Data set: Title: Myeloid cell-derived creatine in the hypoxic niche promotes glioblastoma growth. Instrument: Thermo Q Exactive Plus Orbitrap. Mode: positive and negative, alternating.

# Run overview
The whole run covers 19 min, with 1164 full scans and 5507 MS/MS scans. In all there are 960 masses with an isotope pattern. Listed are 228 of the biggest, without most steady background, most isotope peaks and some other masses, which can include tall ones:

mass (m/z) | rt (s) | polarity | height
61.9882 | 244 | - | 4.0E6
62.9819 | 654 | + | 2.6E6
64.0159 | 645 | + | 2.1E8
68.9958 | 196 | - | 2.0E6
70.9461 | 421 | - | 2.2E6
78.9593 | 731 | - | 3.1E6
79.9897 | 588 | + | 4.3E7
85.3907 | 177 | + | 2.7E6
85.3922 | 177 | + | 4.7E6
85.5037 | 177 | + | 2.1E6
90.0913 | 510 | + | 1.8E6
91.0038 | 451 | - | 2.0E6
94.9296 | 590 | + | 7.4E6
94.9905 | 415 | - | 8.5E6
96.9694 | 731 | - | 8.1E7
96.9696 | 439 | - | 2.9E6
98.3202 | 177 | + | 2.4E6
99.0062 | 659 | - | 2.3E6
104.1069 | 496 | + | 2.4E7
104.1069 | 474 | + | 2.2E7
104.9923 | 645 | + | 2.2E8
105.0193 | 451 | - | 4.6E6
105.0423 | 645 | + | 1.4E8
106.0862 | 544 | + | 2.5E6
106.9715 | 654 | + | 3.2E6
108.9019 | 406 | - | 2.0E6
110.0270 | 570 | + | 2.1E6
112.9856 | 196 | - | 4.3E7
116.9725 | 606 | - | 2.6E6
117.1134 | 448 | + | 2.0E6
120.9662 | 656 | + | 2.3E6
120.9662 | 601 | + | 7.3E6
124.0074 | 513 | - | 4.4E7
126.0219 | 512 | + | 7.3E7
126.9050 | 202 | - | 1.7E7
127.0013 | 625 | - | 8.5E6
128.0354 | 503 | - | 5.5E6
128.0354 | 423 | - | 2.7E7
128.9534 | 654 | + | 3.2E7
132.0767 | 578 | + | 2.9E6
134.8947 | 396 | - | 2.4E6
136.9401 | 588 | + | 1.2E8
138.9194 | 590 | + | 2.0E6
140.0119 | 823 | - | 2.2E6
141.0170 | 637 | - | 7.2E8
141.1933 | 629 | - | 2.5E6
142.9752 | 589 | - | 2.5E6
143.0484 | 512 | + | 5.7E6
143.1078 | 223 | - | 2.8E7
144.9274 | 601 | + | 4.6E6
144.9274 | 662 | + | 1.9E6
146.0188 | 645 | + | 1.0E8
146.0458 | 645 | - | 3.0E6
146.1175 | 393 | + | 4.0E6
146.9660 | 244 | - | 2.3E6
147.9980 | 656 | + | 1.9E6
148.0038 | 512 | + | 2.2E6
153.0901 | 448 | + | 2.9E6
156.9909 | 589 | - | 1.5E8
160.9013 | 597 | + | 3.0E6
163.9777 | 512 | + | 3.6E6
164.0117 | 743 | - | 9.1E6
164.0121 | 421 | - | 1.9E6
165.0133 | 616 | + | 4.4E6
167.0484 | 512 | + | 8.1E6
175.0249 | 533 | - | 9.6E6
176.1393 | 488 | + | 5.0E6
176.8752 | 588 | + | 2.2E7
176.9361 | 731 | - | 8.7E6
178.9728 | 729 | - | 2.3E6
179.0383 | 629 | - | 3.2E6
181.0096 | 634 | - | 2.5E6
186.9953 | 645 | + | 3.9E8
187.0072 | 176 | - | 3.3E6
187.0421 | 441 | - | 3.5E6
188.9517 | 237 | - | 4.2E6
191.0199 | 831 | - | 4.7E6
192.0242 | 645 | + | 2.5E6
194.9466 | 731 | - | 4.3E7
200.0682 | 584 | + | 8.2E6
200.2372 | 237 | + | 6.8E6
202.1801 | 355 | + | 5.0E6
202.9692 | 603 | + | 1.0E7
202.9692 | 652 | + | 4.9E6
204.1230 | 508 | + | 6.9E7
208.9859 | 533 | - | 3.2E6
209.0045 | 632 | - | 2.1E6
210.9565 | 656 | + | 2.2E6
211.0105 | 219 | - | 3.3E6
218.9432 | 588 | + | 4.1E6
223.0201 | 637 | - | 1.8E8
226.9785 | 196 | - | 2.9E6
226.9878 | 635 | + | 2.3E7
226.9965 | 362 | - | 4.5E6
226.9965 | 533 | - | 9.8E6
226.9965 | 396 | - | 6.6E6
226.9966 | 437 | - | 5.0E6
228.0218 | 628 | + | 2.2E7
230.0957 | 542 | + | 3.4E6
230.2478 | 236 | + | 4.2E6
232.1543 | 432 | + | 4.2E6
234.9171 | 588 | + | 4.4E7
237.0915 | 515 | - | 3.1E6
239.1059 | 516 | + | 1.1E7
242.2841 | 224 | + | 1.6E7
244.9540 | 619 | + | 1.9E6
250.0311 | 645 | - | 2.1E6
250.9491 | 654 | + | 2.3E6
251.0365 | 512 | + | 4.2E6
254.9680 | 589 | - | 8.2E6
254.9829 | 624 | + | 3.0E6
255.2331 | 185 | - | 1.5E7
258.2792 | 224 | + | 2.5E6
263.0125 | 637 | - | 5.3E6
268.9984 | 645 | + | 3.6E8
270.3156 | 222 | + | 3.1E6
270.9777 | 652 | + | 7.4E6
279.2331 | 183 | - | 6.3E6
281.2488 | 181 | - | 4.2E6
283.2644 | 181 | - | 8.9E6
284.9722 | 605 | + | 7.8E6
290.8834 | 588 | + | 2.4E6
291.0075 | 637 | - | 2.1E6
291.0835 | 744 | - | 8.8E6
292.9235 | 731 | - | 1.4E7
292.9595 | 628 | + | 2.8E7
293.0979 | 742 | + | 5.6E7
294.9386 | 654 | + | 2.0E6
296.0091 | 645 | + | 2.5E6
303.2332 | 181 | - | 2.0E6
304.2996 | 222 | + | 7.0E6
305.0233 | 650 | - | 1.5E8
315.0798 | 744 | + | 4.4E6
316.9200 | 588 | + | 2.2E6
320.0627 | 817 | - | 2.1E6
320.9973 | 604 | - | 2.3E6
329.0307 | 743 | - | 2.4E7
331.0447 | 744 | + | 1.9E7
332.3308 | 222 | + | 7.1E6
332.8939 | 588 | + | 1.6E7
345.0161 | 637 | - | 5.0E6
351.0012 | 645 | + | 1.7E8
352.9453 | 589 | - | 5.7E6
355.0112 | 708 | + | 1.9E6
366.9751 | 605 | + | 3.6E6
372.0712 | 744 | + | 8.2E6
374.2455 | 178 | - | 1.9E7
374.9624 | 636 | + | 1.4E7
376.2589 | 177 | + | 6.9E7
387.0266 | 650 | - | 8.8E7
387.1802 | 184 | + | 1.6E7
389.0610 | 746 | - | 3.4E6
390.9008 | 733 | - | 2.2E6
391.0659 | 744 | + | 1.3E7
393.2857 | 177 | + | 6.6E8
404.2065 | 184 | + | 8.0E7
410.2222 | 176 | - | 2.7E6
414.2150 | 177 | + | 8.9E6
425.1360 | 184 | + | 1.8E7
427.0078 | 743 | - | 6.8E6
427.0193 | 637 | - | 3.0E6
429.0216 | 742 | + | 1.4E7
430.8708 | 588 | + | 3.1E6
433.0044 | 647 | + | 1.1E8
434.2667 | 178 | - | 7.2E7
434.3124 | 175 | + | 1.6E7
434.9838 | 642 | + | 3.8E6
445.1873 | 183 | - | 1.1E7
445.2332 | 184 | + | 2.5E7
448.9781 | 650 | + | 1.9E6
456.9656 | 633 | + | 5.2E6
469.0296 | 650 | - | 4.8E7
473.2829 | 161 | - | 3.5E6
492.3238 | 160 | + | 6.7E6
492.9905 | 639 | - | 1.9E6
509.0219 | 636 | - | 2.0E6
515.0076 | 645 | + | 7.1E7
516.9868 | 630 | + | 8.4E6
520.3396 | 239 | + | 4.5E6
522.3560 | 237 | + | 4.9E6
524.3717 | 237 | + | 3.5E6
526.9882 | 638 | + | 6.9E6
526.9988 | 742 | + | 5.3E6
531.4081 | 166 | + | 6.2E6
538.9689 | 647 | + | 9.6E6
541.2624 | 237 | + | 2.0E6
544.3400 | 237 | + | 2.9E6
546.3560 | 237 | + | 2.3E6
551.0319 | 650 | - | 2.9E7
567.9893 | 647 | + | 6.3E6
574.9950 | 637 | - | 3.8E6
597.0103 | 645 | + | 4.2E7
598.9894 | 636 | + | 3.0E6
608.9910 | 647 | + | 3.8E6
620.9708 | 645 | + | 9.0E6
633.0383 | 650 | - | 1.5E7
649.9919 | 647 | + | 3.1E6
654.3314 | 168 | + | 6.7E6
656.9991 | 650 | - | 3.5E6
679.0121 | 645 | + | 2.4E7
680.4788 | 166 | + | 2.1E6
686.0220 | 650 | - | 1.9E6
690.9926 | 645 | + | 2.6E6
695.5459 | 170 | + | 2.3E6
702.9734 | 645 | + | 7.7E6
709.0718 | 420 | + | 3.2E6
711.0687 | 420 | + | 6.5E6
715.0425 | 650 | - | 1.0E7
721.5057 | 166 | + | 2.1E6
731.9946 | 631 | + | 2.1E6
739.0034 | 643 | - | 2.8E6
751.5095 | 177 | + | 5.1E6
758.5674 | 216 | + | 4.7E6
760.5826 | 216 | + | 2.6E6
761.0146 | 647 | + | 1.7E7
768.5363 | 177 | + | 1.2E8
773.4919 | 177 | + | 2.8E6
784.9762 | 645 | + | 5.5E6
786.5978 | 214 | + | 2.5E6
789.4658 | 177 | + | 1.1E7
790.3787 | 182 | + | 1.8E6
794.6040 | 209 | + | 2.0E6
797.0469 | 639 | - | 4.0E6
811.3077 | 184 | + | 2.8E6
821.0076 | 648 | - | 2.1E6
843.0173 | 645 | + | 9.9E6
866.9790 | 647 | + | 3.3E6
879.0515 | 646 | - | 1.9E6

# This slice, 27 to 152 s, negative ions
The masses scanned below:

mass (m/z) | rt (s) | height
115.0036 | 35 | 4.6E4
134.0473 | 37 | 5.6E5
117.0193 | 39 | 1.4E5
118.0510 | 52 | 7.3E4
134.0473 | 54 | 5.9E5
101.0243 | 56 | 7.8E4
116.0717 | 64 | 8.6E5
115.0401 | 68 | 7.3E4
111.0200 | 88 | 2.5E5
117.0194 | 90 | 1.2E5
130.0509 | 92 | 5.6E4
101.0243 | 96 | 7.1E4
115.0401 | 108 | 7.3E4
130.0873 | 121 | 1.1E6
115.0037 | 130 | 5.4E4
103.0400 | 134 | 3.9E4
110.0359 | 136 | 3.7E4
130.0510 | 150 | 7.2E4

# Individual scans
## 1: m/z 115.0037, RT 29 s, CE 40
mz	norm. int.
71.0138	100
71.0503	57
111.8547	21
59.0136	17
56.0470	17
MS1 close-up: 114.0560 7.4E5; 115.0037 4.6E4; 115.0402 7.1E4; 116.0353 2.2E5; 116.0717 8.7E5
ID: Ion C4H3O4-, likely [M-H]- of C4H4O4; structure open. A better scan would help confirm this. The spectrum may be mixed.
Structure candidates for C4H4O4 [M-H]-, most likely first:
Fumaric acid, O=C(O)C=CC(=O)O, p=0.35
3,4-dioxobutanoic acid, O=CC(=O)CC(=O)O, p=0.04
3-hydroxy-4-oxobut-2-enoic acid, O=CC(O)=CC(=O)O, p=0.03
not listed, p=0.58
Fragment ions:
m/z 59.0136 C2H3O2-
m/z 71.0138 C3H3O2-

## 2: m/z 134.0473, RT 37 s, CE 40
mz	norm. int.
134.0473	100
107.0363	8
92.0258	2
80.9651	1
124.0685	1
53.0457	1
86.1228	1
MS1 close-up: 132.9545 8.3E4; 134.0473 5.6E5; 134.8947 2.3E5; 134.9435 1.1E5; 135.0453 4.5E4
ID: The ion is C5H4N5-.
Fragment ions:
m/z 92.0258 C4H2N3-
m/z 107.0363 C4H3N4-
m/z 134.0473 C5H4N5- (precursor)

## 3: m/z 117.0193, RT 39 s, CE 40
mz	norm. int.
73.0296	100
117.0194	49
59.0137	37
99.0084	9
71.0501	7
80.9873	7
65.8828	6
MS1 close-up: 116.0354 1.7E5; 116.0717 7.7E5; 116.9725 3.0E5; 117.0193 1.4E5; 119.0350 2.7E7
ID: The ion is C4H5O4-.
Fragment ions:
m/z 59.0137 C2H3O2-
m/z 73.0296 C3H5O2-
m/z 99.0084 C4H3O3-
m/z 117.0194 C4H5O4- (precursor)

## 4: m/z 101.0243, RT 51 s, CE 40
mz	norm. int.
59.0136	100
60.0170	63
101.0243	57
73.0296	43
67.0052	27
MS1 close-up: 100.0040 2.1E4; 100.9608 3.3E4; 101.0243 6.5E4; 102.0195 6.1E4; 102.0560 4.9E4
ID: Ion C4H5O3-, likely [M-H]- of C4H6O3; structure open.
Structure candidates for C4H6O3 [M-H]-, most likely first:
Methyl pyruvate, COC(=O)C(C)=O, p=0.12
1-hydroxybutane-2,3-dione, CC(=O)C(=O)CO (in silico), p=0.09
4-hydroxy-2-oxobutanal, O=CC(=O)CCO, p=0.03
not listed, p=0.76
Fragment ions:
m/z 59.0136 C2H3O2-
m/z 73.0296 C3H5O2-
m/z 101.0243 C4H5O3- (precursor)

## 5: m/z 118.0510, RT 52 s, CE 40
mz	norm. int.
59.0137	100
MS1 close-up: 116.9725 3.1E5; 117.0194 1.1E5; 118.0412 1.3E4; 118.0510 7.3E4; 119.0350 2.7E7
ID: Ion C4H8NO3-, likely [M-H]- of C4H9NO3; structure open. Class: Carboxylic acids and derivatives.
Structure candidates for C4H9NO3 [M-H]-, most likely first:
threonine, CC(O)C(N)C(=O)O, p=0.44
N-hydroxy-N-(2-hydroxyethyl)acetamide, CC(=O)N(O)CCO, p=0.09
.gamma.-Amino-.beta.-hydroxybutyric acid, NCC(O)CC(=O)O, p=0.08
N-ethoxy-N-hydroxyacetamide, CCON(O)C(C)=O, p=0.08
N-hydroxy-N-(1-hydroxyethyl)acetamide, CC(=O)N(O)C(C)O, p=0.05
not listed, p=0.26
Fragment ions:
m/z 59.0137 C2H3O2-

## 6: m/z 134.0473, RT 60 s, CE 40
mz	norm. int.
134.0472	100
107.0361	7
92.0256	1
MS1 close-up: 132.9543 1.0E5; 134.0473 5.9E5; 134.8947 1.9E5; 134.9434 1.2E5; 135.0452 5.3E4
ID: The ion is C5H4N5-.
Fragment ions:
m/z 92.0256 C4H2N3-
m/z 107.0361 C4H3N4-
m/z 134.0472 C5H4N5- (precursor)

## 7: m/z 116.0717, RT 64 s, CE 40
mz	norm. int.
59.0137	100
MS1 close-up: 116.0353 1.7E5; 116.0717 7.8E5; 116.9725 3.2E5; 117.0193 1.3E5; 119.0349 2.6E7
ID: The ion is C5H10NO2-.
Fragment ions:
m/z 59.0137 C2H3O2-

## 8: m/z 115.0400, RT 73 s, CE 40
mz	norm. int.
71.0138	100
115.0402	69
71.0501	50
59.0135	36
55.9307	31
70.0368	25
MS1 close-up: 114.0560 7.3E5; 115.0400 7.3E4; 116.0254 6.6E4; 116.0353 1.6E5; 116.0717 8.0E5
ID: Ion C5H7O3-, likely [M-H]- of C5H8O3; structure open. The spectrum may be mixed.
Structure candidates for C5H8O3 [M-H]-, most likely first:
4-methyloxetane-2-carboxylic acid, CC1CC(C(=O)O)O1, p=0.26
Hydroxyethyl acrylate, C=CC(=O)OCCO, p=0.13
4-hydroxy-2-oxopentanal, CC(O)CC(=O)C=O (in silico), p=0.03
not listed, p=0.58
Fragment ions:
m/z 59.0135 C2H3O2-
m/z 71.0138 C3H3O2-
m/z 71.0501 C4H7O-
m/z 115.0402 C5H7O3- (precursor)

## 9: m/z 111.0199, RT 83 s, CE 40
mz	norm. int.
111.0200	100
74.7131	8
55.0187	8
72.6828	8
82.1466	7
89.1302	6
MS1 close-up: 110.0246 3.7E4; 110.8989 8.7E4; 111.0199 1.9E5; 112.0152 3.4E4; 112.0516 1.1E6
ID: The ion is C4H3N2O2-. A better scan would help confirm this.

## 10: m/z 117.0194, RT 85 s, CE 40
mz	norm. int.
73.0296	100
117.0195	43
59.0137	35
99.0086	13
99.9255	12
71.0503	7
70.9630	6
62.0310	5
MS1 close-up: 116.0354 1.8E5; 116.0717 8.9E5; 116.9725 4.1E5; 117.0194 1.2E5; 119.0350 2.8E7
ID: The ion is C4H5O4-.
Fragment ions:
m/z 59.0137 C2H3O2-
m/z 73.0296 C3H5O2-
m/z 99.0086 C4H3O3-
m/z 117.0195 C4H5O4- (precursor)

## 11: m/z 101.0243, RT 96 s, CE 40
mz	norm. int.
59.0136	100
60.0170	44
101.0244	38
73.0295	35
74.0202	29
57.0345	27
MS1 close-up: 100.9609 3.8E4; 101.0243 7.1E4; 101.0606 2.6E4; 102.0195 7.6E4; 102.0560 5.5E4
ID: Ion C4H5O3-, likely [M-H]- of C4H6O3; structure open.
Structure candidates for C4H6O3 [M-H]-, most likely first:
2-Oxobutyric acid, CCC(=O)C(=O)O, p=0.06
3-hydroxybut-2-enoic acid, CC(O)=CC(=O)O, p=0.06
Methylmalonic acid semialdehyde, CC(C=O)C(=O)O, p=0.04
not listed, p=0.84
Fragment ions:
m/z 57.0345 C3H5O-
m/z 59.0136 C2H3O2-
m/z 73.0295 C3H5O2-
m/z 101.0244 C4H5O3- (precursor)

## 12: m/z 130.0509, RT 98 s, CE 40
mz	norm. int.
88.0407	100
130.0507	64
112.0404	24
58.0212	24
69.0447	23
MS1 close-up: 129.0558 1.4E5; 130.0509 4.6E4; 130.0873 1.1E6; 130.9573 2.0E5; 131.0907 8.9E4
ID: The ion is C5H8NO3-.
Fragment ions:
m/z 88.0407 C3H6NO2-
m/z 112.0404 C5H6NO2-
m/z 130.0507 C5H8NO3- (precursor)

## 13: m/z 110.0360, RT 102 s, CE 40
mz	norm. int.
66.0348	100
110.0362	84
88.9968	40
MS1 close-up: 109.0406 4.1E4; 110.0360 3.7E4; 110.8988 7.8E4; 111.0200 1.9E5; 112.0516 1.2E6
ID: The ion is C4H4N3O-. A better scan would help confirm this. The spectrum may be mixed.

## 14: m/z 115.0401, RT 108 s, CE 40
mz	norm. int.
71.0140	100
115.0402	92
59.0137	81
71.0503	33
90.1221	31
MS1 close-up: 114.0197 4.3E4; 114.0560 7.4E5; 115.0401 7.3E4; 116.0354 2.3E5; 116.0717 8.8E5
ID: Ion C5H7O3-, likely [M-H]- of C5H8O3; structure open.
Structure candidates for C5H8O3 [M-H]-, most likely first:
5-oxopentanoate, O=CCCCC(=O)O, p=0.27
4-hydroxy-2-oxopentanal, CC(O)CC(=O)C=O (in silico), p=0.12
Hydroxyethyl acrylate, C=CC(=O)OCCO, p=0.04
not listed, p=0.57
Fragment ions:
m/z 59.0137 C2H3O2-
m/z 71.0140 C3H3O2-
m/z 71.0503 C4H7O-
m/z 115.0402 C5H7O3- (precursor)

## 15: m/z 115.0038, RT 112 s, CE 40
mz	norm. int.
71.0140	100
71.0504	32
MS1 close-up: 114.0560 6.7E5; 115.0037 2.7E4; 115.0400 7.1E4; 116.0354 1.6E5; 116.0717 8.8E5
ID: Ion C4H3O4-, likely [M-H]- of C4H4O4; structure open.
Structure candidates for C4H4O4 [M-H]-, most likely first:
Fumaric acid, O=C(O)C=CC(=O)O, p=0.41
not listed, p=0.59
Fragment ions:
m/z 71.0140 C3H3O2-

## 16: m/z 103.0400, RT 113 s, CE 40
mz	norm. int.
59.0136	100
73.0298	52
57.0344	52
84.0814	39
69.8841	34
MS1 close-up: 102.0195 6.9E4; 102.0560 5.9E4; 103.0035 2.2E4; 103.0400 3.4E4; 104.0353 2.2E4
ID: The ion is C4H7O3-.
Fragment ions:
m/z 57.0344 C3H5O-
m/z 59.0136 C2H3O2-
m/z 73.0298 C3H5O2-

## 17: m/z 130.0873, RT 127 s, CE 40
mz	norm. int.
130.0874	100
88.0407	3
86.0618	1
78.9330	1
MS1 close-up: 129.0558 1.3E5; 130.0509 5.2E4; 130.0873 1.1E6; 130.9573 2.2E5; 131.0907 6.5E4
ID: The ion is C6H12NO2-.
Fragment ions:
m/z 86.0618 C4H8NO-
m/z 88.0407 C3H6NO2-
m/z 130.0874 C6H12NO2- (precursor)

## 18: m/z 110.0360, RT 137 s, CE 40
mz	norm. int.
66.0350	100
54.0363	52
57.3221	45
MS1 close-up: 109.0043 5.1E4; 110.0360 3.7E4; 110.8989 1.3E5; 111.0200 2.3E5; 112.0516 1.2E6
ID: The ion is C4H4N3O-. A better scan would help confirm this.

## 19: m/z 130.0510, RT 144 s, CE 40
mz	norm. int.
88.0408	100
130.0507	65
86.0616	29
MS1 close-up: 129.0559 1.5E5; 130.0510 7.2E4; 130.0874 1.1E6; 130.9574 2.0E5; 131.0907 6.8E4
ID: The ion is C5H8NO3-. Class: Carboxylic acids and derivatives.
Fragment ions:
m/z 86.0616 C4H8NO-
m/z 88.0408 C3H6NO2-
m/z 130.0507 C5H8NO3- (precursor)

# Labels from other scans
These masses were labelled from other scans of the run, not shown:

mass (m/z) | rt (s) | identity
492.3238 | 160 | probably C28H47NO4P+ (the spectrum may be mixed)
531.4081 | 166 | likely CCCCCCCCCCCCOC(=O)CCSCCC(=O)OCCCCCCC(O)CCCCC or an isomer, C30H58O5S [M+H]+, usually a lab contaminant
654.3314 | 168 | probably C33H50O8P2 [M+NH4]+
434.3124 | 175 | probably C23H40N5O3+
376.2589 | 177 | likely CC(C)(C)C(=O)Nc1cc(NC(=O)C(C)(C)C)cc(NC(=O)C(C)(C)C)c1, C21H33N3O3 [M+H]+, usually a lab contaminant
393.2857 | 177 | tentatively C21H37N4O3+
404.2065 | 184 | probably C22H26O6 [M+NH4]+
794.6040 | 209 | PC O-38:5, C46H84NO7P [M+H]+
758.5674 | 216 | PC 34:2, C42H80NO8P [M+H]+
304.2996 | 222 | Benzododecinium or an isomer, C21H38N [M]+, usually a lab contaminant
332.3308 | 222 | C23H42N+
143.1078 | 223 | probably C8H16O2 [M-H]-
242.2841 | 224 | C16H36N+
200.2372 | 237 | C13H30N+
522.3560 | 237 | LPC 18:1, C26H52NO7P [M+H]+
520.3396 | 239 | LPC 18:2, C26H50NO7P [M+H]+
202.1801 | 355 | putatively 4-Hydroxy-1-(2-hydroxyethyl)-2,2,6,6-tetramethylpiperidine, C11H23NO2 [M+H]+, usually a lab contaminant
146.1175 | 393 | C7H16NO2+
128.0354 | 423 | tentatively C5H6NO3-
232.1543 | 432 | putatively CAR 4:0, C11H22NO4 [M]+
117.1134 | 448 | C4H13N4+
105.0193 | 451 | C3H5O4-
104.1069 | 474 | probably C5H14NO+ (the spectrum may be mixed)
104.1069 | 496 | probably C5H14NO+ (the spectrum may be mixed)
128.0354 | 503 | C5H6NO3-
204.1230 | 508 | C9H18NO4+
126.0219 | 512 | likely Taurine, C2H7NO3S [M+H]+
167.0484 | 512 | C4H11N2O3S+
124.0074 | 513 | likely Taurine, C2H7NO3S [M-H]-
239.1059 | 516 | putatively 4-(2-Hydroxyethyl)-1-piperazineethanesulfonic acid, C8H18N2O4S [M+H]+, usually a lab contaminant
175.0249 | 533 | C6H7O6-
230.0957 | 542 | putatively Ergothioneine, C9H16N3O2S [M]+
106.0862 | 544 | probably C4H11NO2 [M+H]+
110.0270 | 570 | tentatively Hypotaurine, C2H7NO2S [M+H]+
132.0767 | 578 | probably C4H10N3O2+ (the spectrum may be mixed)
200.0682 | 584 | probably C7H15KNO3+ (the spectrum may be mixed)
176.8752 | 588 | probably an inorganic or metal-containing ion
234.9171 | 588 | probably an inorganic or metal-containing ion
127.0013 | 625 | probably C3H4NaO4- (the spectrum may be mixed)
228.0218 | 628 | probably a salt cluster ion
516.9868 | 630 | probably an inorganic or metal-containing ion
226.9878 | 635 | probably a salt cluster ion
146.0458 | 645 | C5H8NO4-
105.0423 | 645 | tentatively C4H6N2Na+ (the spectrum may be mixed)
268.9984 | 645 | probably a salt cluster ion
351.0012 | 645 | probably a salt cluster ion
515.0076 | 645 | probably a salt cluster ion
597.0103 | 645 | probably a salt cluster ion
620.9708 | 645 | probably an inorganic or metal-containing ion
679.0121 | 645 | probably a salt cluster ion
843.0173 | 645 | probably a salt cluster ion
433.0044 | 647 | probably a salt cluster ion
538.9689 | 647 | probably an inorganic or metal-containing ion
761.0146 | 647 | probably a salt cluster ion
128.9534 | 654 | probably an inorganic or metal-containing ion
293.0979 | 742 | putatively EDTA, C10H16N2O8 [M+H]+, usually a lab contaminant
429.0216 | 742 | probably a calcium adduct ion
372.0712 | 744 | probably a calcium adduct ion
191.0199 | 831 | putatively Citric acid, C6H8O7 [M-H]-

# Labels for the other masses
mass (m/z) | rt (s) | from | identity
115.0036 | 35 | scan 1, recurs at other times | probably C4H4O4 [M-H]- (the spectrum may be mixed) (perhaps background, or a peak's tail)
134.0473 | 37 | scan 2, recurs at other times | C5H4N5- (perhaps background, or a peak's tail)
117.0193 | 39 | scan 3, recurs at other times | C4H5O4- (perhaps background, or a peak's tail)
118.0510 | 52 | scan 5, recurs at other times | probably C4H9NO3 [M-H]- (perhaps background, or a peak's tail)
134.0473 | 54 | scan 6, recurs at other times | C5H4N5- (perhaps background, or a peak's tail)
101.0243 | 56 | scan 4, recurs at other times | probably C4H6O3 [M-H]- (perhaps background, or a peak's tail)
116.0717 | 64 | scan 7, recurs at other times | C5H10NO2- (perhaps background, or a peak's tail)
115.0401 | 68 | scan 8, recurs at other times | probably C5H8O3 [M-H]- (the spectrum may be mixed) (perhaps background, or a peak's tail)
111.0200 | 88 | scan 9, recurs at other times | probably C4H3N2O2- (perhaps background, or a peak's tail)
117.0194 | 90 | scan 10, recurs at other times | C4H5O4- (perhaps background, or a peak's tail)
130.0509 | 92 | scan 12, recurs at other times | C5H8NO3- (perhaps background, or a peak's tail)
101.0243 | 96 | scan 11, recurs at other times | probably C4H6O3 [M-H]- (perhaps background, or a peak's tail)
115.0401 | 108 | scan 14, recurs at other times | probably C5H8O3 [M-H]- (perhaps background, or a peak's tail)
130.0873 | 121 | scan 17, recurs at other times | C6H12NO2- (perhaps background, or a peak's tail)
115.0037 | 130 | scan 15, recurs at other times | probably C4H4O4 [M-H]- (perhaps background, or a peak's tail)
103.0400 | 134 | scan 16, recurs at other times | C4H7O3- (perhaps background, or a peak's tail)
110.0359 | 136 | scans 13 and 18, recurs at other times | probably C4H4N3O- (the spectrum may be mixed) (perhaps background, or a peak's tail)
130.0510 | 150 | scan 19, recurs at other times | C5H8NO3- (perhaps background, or a peak's tail)
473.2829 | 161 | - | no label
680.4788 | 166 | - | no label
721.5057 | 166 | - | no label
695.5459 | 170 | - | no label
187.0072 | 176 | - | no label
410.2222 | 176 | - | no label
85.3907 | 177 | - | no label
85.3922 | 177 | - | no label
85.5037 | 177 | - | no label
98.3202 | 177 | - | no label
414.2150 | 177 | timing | probably [M+K]+ of the molecule that gives 376.2589 (C21H33N3O3), usually a lab contaminant
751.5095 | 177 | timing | probably [2M+H]+ of the molecule that gives 376.2589 (C21H33N3O3), usually a lab contaminant
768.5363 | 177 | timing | probably [2M+NH4]+ of the molecule that gives 376.2589 (C21H33N3O3), usually a lab contaminant
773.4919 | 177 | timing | probably [2M+Na]+ of the molecule that gives 376.2589 (C21H33N3O3), usually a lab contaminant
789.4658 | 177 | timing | probably [2M+K]+ of the molecule that gives 376.2589 (C21H33N3O3), usually a lab contaminant
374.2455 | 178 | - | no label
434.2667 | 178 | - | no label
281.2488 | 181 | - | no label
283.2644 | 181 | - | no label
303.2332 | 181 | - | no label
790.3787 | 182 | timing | probably [2M+NH4]+ of the molecule that gives 404.2065 (C22H26O6)
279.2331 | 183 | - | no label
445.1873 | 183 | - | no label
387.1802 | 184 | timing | probably [M+H]+ of the molecule that gives 404.2065 (C22H26O6)
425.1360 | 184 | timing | probably [M+K]+ of the molecule that gives 404.2065 (C22H26O6)
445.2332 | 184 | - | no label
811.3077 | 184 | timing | probably [2M+K]+ of the molecule that gives 404.2065 (C22H26O6)
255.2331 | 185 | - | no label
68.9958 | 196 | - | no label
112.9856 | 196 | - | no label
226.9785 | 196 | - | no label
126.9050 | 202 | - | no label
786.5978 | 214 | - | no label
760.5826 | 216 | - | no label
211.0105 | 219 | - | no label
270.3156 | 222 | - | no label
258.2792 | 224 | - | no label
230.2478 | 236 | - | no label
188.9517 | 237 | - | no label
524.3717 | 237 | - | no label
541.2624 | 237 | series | probably a PEG-type polymer or detergent, one of a series 44.026 Da apart in neutral mass
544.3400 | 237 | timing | probably [M+Na]+ of the molecule that gives 522.3560 (LPC 18:1)
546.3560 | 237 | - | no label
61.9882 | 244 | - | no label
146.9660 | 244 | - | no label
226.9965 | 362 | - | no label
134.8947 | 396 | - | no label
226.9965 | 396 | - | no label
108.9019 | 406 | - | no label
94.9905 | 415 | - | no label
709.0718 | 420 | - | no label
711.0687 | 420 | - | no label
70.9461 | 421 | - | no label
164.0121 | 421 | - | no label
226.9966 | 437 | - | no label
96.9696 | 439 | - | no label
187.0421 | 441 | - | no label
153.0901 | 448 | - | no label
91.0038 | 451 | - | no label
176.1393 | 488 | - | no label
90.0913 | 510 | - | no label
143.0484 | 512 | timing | probably [M+NH4]+ of the molecule that gives 126.0219 (likely Taurine)
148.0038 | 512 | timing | probably [M+Na]+ of the molecule that gives 126.0219 (likely Taurine)
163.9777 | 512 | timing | probably [M+K]+ of the molecule that gives 126.0219 (likely Taurine)
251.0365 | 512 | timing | probably [2M+H]+ of the molecule that gives 126.0219 (likely Taurine)
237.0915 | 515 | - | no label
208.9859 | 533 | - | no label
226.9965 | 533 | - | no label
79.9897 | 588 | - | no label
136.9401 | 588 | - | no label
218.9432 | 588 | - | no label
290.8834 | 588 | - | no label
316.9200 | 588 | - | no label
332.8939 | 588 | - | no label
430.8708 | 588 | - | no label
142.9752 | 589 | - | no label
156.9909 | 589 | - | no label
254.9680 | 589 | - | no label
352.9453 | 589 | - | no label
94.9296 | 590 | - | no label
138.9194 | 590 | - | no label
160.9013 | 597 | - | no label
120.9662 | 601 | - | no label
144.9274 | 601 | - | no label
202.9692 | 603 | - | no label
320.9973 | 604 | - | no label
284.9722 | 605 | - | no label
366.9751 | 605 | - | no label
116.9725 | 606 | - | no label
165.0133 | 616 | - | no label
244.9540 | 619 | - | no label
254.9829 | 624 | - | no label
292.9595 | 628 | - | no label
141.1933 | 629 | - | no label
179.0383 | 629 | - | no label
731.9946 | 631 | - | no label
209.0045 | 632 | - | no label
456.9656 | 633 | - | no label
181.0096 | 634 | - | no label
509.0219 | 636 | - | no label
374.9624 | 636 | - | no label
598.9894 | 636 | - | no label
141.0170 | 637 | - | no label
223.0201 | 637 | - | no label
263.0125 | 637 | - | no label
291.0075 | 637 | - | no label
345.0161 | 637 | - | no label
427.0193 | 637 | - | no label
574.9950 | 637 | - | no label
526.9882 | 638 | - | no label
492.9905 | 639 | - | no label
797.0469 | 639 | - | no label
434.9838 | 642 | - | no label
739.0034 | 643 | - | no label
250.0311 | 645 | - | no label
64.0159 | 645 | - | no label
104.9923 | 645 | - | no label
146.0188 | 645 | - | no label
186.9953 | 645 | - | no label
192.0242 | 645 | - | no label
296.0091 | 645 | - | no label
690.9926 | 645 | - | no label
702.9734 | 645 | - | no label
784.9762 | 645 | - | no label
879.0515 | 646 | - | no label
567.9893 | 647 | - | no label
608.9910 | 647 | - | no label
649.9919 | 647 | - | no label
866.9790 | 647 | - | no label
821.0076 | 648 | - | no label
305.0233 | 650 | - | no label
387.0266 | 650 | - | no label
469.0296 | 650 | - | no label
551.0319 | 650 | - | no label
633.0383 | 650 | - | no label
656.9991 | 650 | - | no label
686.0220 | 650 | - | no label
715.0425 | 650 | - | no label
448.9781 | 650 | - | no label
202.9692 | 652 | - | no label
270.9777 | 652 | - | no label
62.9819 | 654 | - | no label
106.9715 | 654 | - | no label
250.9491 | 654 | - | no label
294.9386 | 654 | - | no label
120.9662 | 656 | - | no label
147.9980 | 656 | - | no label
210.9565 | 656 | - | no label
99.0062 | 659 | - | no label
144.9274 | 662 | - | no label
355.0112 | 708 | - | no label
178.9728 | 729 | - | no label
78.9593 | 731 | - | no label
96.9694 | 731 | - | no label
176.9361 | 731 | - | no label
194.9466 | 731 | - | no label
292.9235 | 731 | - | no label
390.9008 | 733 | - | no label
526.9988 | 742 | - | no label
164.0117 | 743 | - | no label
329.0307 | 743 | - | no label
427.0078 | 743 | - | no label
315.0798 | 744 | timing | probably [M+Na]+ of the molecule that gives 293.0979 (putatively EDTA), usually a lab contaminant
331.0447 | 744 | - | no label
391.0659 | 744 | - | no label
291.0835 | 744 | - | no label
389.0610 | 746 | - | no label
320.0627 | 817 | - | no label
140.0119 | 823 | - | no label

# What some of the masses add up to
- At 177 s, 6 masses probably come from one molecule, likely CC(C)(C)C(=O)Nc1cc(NC(=O)C(C)(C)C)cc(NC(=O)C(C)(C)C)c1 (C21H33N3O3), usually a lab contaminant: 376.2589 [M+H]+, 414.2150 [M+K]+, 751.5095 [2M+H]+, 773.4919 [2M+Na]+, 768.5363 [2M+NH4]+ and 789.4658 [2M+K]+.
- At 184 s, 5 masses probably come from one molecule, C22H26O6: 404.2065 [M+NH4]+, 387.1802 [M+H]+, 425.1360 [M+K]+, 790.3787 [2M+NH4]+ and 811.3077 [2M+K]+.
- At 237 s, 2 masses probably come from one molecule, LPC 18:1 (C26H52NO7P): 522.3560 [M+H]+ and 544.3400 [M+Na]+.
- At 512 s, 5 masses probably come from one molecule, likely Taurine (C2H7NO3S): 126.0219 [M+H]+, 148.0038 [M+Na]+, 143.0484 [M+NH4]+, 163.9777 [M+K]+ and 251.0365 [2M+H]+.
- At 742 s, 2 masses probably come from one molecule, putatively EDTA (C10H16N2O8), usually a lab contaminant: 293.0979 [M+H]+ and 315.0798 [M+Na]+.